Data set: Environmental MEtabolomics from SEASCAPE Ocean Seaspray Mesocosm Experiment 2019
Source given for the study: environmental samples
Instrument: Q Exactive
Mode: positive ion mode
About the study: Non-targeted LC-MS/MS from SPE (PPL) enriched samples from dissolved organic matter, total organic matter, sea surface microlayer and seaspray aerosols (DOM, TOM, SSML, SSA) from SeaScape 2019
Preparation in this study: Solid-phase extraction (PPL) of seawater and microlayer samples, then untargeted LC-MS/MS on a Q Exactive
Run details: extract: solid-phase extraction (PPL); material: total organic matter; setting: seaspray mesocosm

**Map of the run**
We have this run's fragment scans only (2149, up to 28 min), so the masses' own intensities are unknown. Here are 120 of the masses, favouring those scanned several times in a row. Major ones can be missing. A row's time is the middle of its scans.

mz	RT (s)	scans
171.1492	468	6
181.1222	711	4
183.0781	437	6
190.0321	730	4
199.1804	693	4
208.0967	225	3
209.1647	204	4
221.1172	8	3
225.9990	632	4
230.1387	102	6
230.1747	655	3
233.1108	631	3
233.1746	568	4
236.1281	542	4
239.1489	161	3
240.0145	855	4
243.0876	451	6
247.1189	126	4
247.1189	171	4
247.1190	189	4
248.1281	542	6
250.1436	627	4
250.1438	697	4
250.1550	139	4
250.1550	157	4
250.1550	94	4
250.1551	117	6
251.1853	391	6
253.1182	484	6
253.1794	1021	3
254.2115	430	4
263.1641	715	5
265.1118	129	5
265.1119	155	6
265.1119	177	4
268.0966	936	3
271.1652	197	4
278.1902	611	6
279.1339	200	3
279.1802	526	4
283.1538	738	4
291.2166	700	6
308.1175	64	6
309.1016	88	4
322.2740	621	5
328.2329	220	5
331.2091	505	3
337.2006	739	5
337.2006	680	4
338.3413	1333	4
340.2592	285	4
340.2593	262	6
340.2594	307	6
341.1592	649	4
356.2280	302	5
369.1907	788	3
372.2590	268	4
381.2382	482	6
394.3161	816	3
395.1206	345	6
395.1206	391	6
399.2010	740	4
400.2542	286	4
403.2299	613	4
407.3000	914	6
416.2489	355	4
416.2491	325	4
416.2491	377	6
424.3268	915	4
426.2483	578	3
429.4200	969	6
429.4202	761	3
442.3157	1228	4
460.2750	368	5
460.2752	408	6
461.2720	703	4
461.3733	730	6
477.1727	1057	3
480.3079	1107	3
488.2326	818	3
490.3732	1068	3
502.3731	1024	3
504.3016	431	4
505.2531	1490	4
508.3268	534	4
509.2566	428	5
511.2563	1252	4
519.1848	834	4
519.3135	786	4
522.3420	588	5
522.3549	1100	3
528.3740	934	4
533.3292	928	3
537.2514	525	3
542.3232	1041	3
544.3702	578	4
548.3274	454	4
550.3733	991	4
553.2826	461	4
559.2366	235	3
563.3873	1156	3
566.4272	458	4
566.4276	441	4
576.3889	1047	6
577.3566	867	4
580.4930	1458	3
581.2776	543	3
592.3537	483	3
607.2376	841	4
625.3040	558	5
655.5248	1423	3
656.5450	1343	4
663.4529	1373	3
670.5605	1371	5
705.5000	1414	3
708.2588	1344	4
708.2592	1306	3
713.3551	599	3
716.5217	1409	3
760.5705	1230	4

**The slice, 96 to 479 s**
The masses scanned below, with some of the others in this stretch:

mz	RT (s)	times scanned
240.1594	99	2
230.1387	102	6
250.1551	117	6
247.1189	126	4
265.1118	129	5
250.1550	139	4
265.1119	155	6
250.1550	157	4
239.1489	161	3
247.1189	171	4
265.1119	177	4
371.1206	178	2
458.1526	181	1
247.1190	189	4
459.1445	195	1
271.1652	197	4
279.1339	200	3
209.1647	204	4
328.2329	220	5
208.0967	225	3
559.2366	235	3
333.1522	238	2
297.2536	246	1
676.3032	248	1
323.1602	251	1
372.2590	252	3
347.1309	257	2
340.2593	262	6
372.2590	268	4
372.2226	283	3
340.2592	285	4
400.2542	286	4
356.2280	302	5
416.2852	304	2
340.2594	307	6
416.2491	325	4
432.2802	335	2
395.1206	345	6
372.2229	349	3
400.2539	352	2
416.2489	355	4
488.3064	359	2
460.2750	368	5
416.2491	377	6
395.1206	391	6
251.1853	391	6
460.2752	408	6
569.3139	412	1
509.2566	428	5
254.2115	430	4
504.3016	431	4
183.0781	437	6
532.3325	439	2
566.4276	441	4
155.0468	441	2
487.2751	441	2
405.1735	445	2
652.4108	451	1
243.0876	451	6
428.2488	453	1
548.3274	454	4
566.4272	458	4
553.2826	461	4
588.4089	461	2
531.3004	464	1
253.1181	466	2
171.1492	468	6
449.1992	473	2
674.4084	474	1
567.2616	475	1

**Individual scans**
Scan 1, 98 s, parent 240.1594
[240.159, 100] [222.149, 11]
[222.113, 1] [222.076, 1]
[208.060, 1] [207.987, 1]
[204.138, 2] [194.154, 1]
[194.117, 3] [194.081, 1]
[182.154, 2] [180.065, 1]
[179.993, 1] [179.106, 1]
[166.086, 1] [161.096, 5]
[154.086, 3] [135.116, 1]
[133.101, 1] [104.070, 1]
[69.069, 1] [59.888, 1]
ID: The ion is C13H22NO3+. (p = 0.99)

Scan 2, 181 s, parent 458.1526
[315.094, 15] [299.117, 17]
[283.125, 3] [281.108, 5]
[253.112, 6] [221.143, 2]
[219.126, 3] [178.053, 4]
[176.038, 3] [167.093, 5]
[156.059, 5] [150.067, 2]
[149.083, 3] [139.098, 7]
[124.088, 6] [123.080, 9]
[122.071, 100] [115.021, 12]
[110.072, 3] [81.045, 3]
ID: Small ions: 139.098 C6H11N4+, 122.071 C6H8N3+.

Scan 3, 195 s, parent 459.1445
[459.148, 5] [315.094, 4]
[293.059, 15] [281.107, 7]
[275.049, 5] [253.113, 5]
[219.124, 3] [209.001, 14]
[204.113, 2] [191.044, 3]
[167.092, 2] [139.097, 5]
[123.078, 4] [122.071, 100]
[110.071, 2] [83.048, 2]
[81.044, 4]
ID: Formula candidates: C20H23N6O5S+ 0.14. Small ions: 122.071 C6H8N3+.

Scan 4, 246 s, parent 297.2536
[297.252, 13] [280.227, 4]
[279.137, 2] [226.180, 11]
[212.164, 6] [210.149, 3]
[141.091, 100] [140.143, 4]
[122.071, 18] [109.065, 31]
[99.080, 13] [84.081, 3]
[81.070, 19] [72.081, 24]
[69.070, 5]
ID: The ion is C17H33N2O2+. (p = 0.97)

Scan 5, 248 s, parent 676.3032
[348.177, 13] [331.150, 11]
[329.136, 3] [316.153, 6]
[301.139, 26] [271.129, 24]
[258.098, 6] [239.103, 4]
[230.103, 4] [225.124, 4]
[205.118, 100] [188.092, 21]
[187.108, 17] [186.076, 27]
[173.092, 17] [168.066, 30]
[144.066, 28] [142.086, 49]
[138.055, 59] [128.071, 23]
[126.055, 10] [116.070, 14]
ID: Small ions: 168.066 C8H10NO3+, 144.066 C6H10NO3+, 142.086 C7H12NO2+, 138.055 C7H8NO2+, 128.071 C6H10NO2+.

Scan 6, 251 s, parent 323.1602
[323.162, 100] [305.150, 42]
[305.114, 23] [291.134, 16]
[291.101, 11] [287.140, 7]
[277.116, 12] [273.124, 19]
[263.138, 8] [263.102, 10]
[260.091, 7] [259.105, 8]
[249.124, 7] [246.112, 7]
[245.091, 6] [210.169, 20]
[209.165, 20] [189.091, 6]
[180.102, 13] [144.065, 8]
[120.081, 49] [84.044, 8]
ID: Losses from the precursor: H2O to 305.150, CH4O to 291.134, C2H4O2 to 263.138, C8H13NO5 to 120.081. Small ions: 144.065 C6H10NO3+, 120.081 C8H10N+, 84.044 C4H6NO+.

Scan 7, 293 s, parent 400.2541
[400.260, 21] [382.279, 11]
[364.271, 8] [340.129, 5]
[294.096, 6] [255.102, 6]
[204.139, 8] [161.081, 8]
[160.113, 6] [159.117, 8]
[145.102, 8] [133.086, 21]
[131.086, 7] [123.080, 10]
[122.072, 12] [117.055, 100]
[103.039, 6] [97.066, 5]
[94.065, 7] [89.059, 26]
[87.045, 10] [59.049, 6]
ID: Likely formula C17H34O9 ([M+NH4]+, ion C17H38NO9+). (p = 0.93). Class: Carboxylic acids and derivatives.
Chance of each structure for C17H34O9 [M+NH4]+:
CCOCCOCCOCCOCCOCCOCCOCC(=O)OC (0.39)
CCOC(=O)CCOCCOCCOCCOCCOCCOCCO (0.03)
not listed (0.58)

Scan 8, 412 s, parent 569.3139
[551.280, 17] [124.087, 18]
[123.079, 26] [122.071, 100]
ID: [M+Na]+ of C24H50O13: dodecaethylene glycol, OCCOCCOCCOCCOCCOCCOCCOCCOCCOCCOCCOCCO. (p = 0.90) Class: Organooxygen compounds. Another ion of the same compound would help confirm this.

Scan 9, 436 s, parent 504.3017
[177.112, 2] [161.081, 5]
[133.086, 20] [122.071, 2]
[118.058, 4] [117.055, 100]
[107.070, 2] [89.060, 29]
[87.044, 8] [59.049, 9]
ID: Likely COC(=O)COCCOCCOCCOCCOCCOCCOCCOCCOCCO (C21H42O12, [M+NH4]+). (p = 0.79). Class: Carboxylic acids and derivatives.
Chance of each structure for C21H42O12 [M+NH4]+:
COC(=O)COCCOCCOCCOCCOCCOCCOCCOCCOCCO (0.79)
not listed (0.21)

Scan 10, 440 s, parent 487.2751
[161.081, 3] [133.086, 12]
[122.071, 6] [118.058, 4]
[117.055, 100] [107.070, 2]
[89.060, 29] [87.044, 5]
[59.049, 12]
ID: Tentatively COC(=O)COCCOCCOCCOCCOCCOCCOCCOCCOCCO (C21H42O12, [M+H]+). (p = 0.63). Class: Carboxylic acids and derivatives.
Chance of each structure for C21H42O12 [M+H]+:
COC(=O)COCCOCCOCCOCCOCCOCCOCCOCCOCCO (0.63)
O=C(O)CCOCCOCCOCCOCCOCCOCCOCCOCCOCCO (0.07)
not listed (0.30)

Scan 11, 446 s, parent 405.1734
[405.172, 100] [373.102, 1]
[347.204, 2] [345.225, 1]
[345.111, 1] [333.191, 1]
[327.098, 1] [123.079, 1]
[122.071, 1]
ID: Tentative composition C16H30NaO10+. Another ion of the same compound would help confirm this.

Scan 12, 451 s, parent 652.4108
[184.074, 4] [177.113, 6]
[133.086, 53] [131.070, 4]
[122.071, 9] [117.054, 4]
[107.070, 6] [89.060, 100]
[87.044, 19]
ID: Likely HO-PEG14-OH, OCCOCCOCCOCCOCCOCCOCCOCCOCCOCCOCCOCCOCCOCCO (C28H58O15, [M+NH4]+). (p = 0.86). Class: Organooxygen compounds.
Chance of each structure for C28H58O15 [M+NH4]+:
HO-PEG14-OH, OCCOCCOCCOCCOCCOCCOCCOCCOCCOCCOCCOCCOCCOCCO (0.86)
not listed (0.14)

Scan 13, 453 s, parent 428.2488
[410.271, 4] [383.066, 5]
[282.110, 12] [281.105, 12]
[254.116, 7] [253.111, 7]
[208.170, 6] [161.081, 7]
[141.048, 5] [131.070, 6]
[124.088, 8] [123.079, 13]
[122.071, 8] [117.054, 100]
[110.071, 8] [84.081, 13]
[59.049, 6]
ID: Likely formula C18H34O10 ([M+NH4]+, ion C18H38NO10+). A better scan would help confirm this. (p = 0.77).
Chance of each structure for C18H34O10 [M+NH4]+:
CCOC(=O)CCOCCOCCOCCOCCOCCOCC(=O)OC (0.31)
not listed (0.69)

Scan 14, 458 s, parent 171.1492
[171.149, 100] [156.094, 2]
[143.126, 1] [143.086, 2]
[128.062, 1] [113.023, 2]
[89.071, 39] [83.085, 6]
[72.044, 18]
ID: Likely formula C9H18N2O ([M+H]+, ion C9H19N2O+). (p = 0.89).
Chance of each structure for C9H18N2O [M+H]+:
3-Cyclohexyl-1,1-dimethylurea, CN(C)C(=O)NC1CCCCC1 (0.28)
not listed (0.72)

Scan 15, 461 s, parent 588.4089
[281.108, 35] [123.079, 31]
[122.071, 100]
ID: Tentatively O=C1CCCCCNC(=O)CCCCCNC(=O)CCCCCNC(=O)CCCCCNC(=O)CCCCCN1 (C30H55N5O5, [M+Na]+). Another ion of the same compound would help confirm this. (p = 0.53)

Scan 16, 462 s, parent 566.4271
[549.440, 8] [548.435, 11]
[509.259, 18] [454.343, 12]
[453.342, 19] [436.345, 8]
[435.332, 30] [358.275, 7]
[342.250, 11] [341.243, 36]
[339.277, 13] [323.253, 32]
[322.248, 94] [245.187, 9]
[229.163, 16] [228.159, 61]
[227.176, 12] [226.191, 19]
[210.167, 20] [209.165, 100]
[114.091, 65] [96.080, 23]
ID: Elutes with scan 15, and the two masses fit one molecule, C30H55N5O5, as [M+Na]+ there and [M+H]+ here. The ion is then C30H56N5O5+.
Chance of each structure for C30H55N5O5 [M+H]+:
O=C1CCCCCNC(=O)CCCCCNC(=O)CCCCCNC(=O)CCCCCNC(=O)CCCCCN1 (0.11)
N#CCCCCCNC(=O)CCCCCNC(=O)CCCCCNC(=O)CCCCCNC(=O)CCCCCO (in silico) (0.07)
not listed (0.82)

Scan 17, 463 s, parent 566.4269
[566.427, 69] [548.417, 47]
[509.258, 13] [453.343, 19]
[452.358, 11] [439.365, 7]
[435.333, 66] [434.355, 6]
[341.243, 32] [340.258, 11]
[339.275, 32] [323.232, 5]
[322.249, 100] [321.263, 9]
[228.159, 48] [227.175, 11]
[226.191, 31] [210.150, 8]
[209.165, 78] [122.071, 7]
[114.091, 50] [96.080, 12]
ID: Elutes with scan 15, and the two masses fit one molecule, C30H55N5O5, as [M+Na]+ there and [M+H]+ here. Tentatively O=C1CCCCCNC(=O)CCCCCNC(=O)CCCCCNC(=O)CCCCCNC(=O)CCCCCN1 (C30H55N5O5, [M+H]+). (p = 0.58).
Chance of each structure for C30H55N5O5 [M+H]+:
O=C1CCCCCNC(=O)CCCCCNC(=O)CCCCCNC(=O)CCCCCNC(=O)CCCCCN1 (0.58)
not listed (0.42)

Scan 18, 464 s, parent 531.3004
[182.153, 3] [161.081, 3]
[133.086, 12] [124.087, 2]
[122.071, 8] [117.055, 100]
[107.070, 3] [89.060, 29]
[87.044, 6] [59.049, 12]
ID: Tentatively COC(=O)COCCOCCOCCOCCOCCOCCOCCOCCOCCOCCO (C23H46O13, [M+H]+). (p = 0.68). Class: Carboxylic acids and derivatives.
Chance of each structure for C23H46O13 [M+H]+:
COC(=O)COCCOCCOCCOCCOCCOCCOCCOCCOCCOCCO (0.68)
O=C(O)CCOCCOCCOCCOCCOCCOCCOCCOCCOCCOCCO (0.03)
not listed (0.29)

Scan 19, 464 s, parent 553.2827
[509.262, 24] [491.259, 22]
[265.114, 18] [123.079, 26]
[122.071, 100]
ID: Elutes with scan 18, and together they fit one molecule, C23H46O13, as [M+H]+ there and [M+Na]+ here. The ion is then C23H46NaO13+.

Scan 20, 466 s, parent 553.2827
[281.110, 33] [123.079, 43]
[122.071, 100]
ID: Elutes with scan 18, and together they fit one molecule, C23H46O13, as [M+H]+ there and [M+Na]+ here. The ion is then C23H46NaO13+.

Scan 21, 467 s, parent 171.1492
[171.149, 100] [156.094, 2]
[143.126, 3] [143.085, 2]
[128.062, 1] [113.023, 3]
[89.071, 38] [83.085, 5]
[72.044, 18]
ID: Likely formula C9H18N2O ([M+H]+, ion C9H19N2O+). (p = 0.89).
Chance of each structure for C9H18N2O [M+H]+:
3-Cyclohexyl-1,1-dimethylurea, CN(C)C(=O)NC1CCCCC1 (0.27)
not listed (0.73)

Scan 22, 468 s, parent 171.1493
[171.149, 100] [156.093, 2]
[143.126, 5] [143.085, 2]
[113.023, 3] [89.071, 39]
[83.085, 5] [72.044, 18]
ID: Likely formula C9H18N2O ([M+H]+, ion C9H19N2O+). (p = 0.88).
Chance of each structure for C9H18N2O [M+H]+:
3-Cyclohexyl-1,1-dimethylurea, CN(C)C(=O)NC1CCCCC1 (0.27)
not listed (0.73)

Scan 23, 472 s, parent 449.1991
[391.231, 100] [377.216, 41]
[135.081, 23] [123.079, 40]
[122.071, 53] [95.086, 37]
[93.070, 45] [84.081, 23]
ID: Small ions: 122.071 C6H8N3+, 95.086 C7H11+, 93.070 C7H9+, 84.081 C5H10N+.

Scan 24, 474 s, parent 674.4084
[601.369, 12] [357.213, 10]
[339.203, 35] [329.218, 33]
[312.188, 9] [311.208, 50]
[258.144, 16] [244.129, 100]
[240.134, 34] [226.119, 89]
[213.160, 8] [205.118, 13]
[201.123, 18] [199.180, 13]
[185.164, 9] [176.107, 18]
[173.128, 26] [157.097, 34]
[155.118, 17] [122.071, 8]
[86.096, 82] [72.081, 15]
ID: Likely formula C30H55N7O10 ([M+H]+, ion C30H56N7O10+). (p = 0.99)

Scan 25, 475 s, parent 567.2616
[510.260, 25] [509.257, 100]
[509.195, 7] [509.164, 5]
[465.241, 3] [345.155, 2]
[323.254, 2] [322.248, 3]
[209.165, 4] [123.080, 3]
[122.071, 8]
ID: Tentatively COC(=O)COCCOCCOCCOCCOCCOCCOCCOCCOCCOCC(=O)O (C23H44O14, [M+Na]+). (p = 0.58) Class: Carboxylic acids and derivatives. Another ion of the same compound would help confirm this.

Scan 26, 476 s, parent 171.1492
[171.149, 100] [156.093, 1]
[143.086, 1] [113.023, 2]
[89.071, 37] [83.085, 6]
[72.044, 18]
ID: Likely formula C9H18N2O ([M+H]+, ion C9H19N2O+). (p = 0.89).
Chance of each structure for C9H18N2O [M+H]+:
3-Cyclohexyl-1,1-dimethylurea, CN(C)C(=O)NC1CCCCC1 (0.28)
not listed (0.72)

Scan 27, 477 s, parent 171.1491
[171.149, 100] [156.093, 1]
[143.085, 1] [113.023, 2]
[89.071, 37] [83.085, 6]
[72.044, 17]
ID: Likely formula C9H18N2O ([M+H]+, ion C9H19N2O+). (p = 0.90).
Chance of each structure for C9H18N2O [M+H]+:
3-Cyclohexyl-1,1-dimethylurea, CN(C)C(=O)NC1CCCCC1 (0.28)
not listed (0.72)

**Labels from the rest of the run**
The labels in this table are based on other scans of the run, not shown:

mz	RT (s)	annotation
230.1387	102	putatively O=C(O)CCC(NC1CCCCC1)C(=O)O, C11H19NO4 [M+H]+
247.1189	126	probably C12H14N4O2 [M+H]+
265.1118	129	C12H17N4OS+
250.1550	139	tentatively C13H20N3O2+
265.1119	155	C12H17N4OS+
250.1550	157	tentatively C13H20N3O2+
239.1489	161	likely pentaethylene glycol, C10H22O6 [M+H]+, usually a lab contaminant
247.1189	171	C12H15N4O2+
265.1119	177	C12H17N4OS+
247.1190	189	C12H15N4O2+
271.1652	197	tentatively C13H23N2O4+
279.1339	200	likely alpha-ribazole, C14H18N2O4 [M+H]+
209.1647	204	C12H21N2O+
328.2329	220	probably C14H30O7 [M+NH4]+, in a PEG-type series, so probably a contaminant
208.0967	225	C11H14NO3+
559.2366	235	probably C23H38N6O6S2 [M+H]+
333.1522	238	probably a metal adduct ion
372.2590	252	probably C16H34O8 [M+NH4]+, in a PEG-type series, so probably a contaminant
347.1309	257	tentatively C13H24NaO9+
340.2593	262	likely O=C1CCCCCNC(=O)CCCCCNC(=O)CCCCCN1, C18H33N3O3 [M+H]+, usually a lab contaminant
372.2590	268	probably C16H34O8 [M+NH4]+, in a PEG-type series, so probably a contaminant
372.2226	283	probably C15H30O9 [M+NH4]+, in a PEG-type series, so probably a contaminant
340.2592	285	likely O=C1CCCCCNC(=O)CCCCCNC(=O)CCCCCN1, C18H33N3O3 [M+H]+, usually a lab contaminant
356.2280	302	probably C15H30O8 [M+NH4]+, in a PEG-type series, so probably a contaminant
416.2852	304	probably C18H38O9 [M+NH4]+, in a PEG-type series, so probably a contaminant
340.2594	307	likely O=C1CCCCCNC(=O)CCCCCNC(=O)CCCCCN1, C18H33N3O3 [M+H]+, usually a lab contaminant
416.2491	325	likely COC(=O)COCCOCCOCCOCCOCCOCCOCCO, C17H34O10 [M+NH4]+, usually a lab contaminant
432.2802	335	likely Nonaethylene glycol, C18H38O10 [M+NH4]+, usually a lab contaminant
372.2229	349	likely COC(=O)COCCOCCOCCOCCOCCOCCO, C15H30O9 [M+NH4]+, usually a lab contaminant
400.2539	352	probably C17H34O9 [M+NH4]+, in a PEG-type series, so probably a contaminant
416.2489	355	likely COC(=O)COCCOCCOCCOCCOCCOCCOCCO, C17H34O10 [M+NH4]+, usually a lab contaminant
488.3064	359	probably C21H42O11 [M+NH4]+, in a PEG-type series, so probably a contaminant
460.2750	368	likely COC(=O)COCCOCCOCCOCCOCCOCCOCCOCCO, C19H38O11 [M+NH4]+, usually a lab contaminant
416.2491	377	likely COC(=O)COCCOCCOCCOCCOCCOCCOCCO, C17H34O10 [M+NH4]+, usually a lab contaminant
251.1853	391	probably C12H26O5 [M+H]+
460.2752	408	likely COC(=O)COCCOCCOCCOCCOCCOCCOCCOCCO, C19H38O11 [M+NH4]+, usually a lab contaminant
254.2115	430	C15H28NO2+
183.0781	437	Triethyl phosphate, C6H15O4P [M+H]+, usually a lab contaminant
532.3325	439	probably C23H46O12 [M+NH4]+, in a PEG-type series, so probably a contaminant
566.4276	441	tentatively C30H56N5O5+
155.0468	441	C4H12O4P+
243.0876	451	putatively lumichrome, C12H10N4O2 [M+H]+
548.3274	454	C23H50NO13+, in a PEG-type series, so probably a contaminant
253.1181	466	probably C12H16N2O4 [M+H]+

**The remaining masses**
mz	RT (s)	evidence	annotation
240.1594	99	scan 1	C13H22NO3+
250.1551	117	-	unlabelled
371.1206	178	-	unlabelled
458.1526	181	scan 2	unlabelled
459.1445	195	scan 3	unlabelled
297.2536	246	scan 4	C17H33N2O2+
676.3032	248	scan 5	unlabelled
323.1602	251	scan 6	unlabelled
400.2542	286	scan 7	probably C17H34O9 [M+NH4]+, in a PEG-type series, so probably a contaminant
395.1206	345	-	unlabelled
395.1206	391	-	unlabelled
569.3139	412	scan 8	likely dodecaethylene glycol, C24H50O13 [M+Na]+, usually a lab contaminant
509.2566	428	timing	probably [M+Na]+ of the molecule that gives 504.3016 (likely COC(=O)COCCOCCOCCOCCOCCOCCOCCOCCOCCO), usually a lab contaminant
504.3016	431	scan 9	likely COC(=O)COCCOCCOCCOCCOCCOCCOCCOCCOCCO, C21H42O12 [M+NH4]+, usually a lab contaminant
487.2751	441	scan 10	tentatively COC(=O)COCCOCCOCCOCCOCCOCCOCCOCCOCCO, C21H42O12 [M+H]+, usually a lab contaminant
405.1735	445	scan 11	tentatively C16H30NaO10+, in a PEG-type series, so probably a contaminant
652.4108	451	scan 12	likely HO-PEG14-OH, C28H58O15 [M+NH4]+, usually a lab contaminant
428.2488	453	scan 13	probably C18H34O10 [M+NH4]+
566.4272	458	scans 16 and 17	tentatively O=C1CCCCCNC(=O)CCCCCNC(=O)CCCCCNC(=O)CCCCCNC(=O)CCCCCN1, C30H55N5O5 [M+H]+, usually a lab contaminant
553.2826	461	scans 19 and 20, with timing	probably [M+Na]+ of the molecule that gives 531.3004 (tentatively COC(=O)COCCOCCOCCOCCOCCOCCOCCOCCOCCOCCO), usually a lab contaminant
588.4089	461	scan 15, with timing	probably [M+Na]+ of the molecule that gives 566.4272 (C30H55N5O5), usually a lab contaminant
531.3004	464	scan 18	tentatively COC(=O)COCCOCCOCCOCCOCCOCCOCCOCCOCCOCCO, C23H46O13 [M+H]+, usually a lab contaminant
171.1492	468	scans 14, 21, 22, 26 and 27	probably C9H18N2O [M+H]+
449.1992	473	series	probably a PEG-type polymer or detergent, in a series 44.026 Da apart in neutral mass
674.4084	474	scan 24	probably C30H55N7O10 [M+H]+
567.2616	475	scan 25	tentatively COC(=O)COCCOCCOCCOCCOCCOCCOCCOCCOCCOCC(=O)O, C23H44O14 [M+Na]+, usually a lab contaminant

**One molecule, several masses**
- At 431 s, 2 masses probably come from one molecule, likely COC(=O)COCCOCCOCCOCCOCCOCCOCCOCCOCCO (C21H42O12), usually a lab contaminant: 504.3016 [M+NH4]+ and 509.2566 [M+Na]+.
- At 458 s, 2 masses probably come from one molecule, tentatively O=C1CCCCCNC(=O)CCCCCNC(=O)CCCCCNC(=O)CCCCCNC(=O)CCCCCN1 (C30H55N5O5), usually a lab contaminant: 566.4272 [M+H]+ and 588.4089 [M+Na]+.
- At 464 s, 2 masses probably come from one molecule, tentatively COC(=O)COCCOCCOCCOCCOCCOCCOCCOCCOCCOCCO (C23H46O13), usually a lab contaminant: 531.3004 [M+H]+ and 553.2826 [M+Na]+.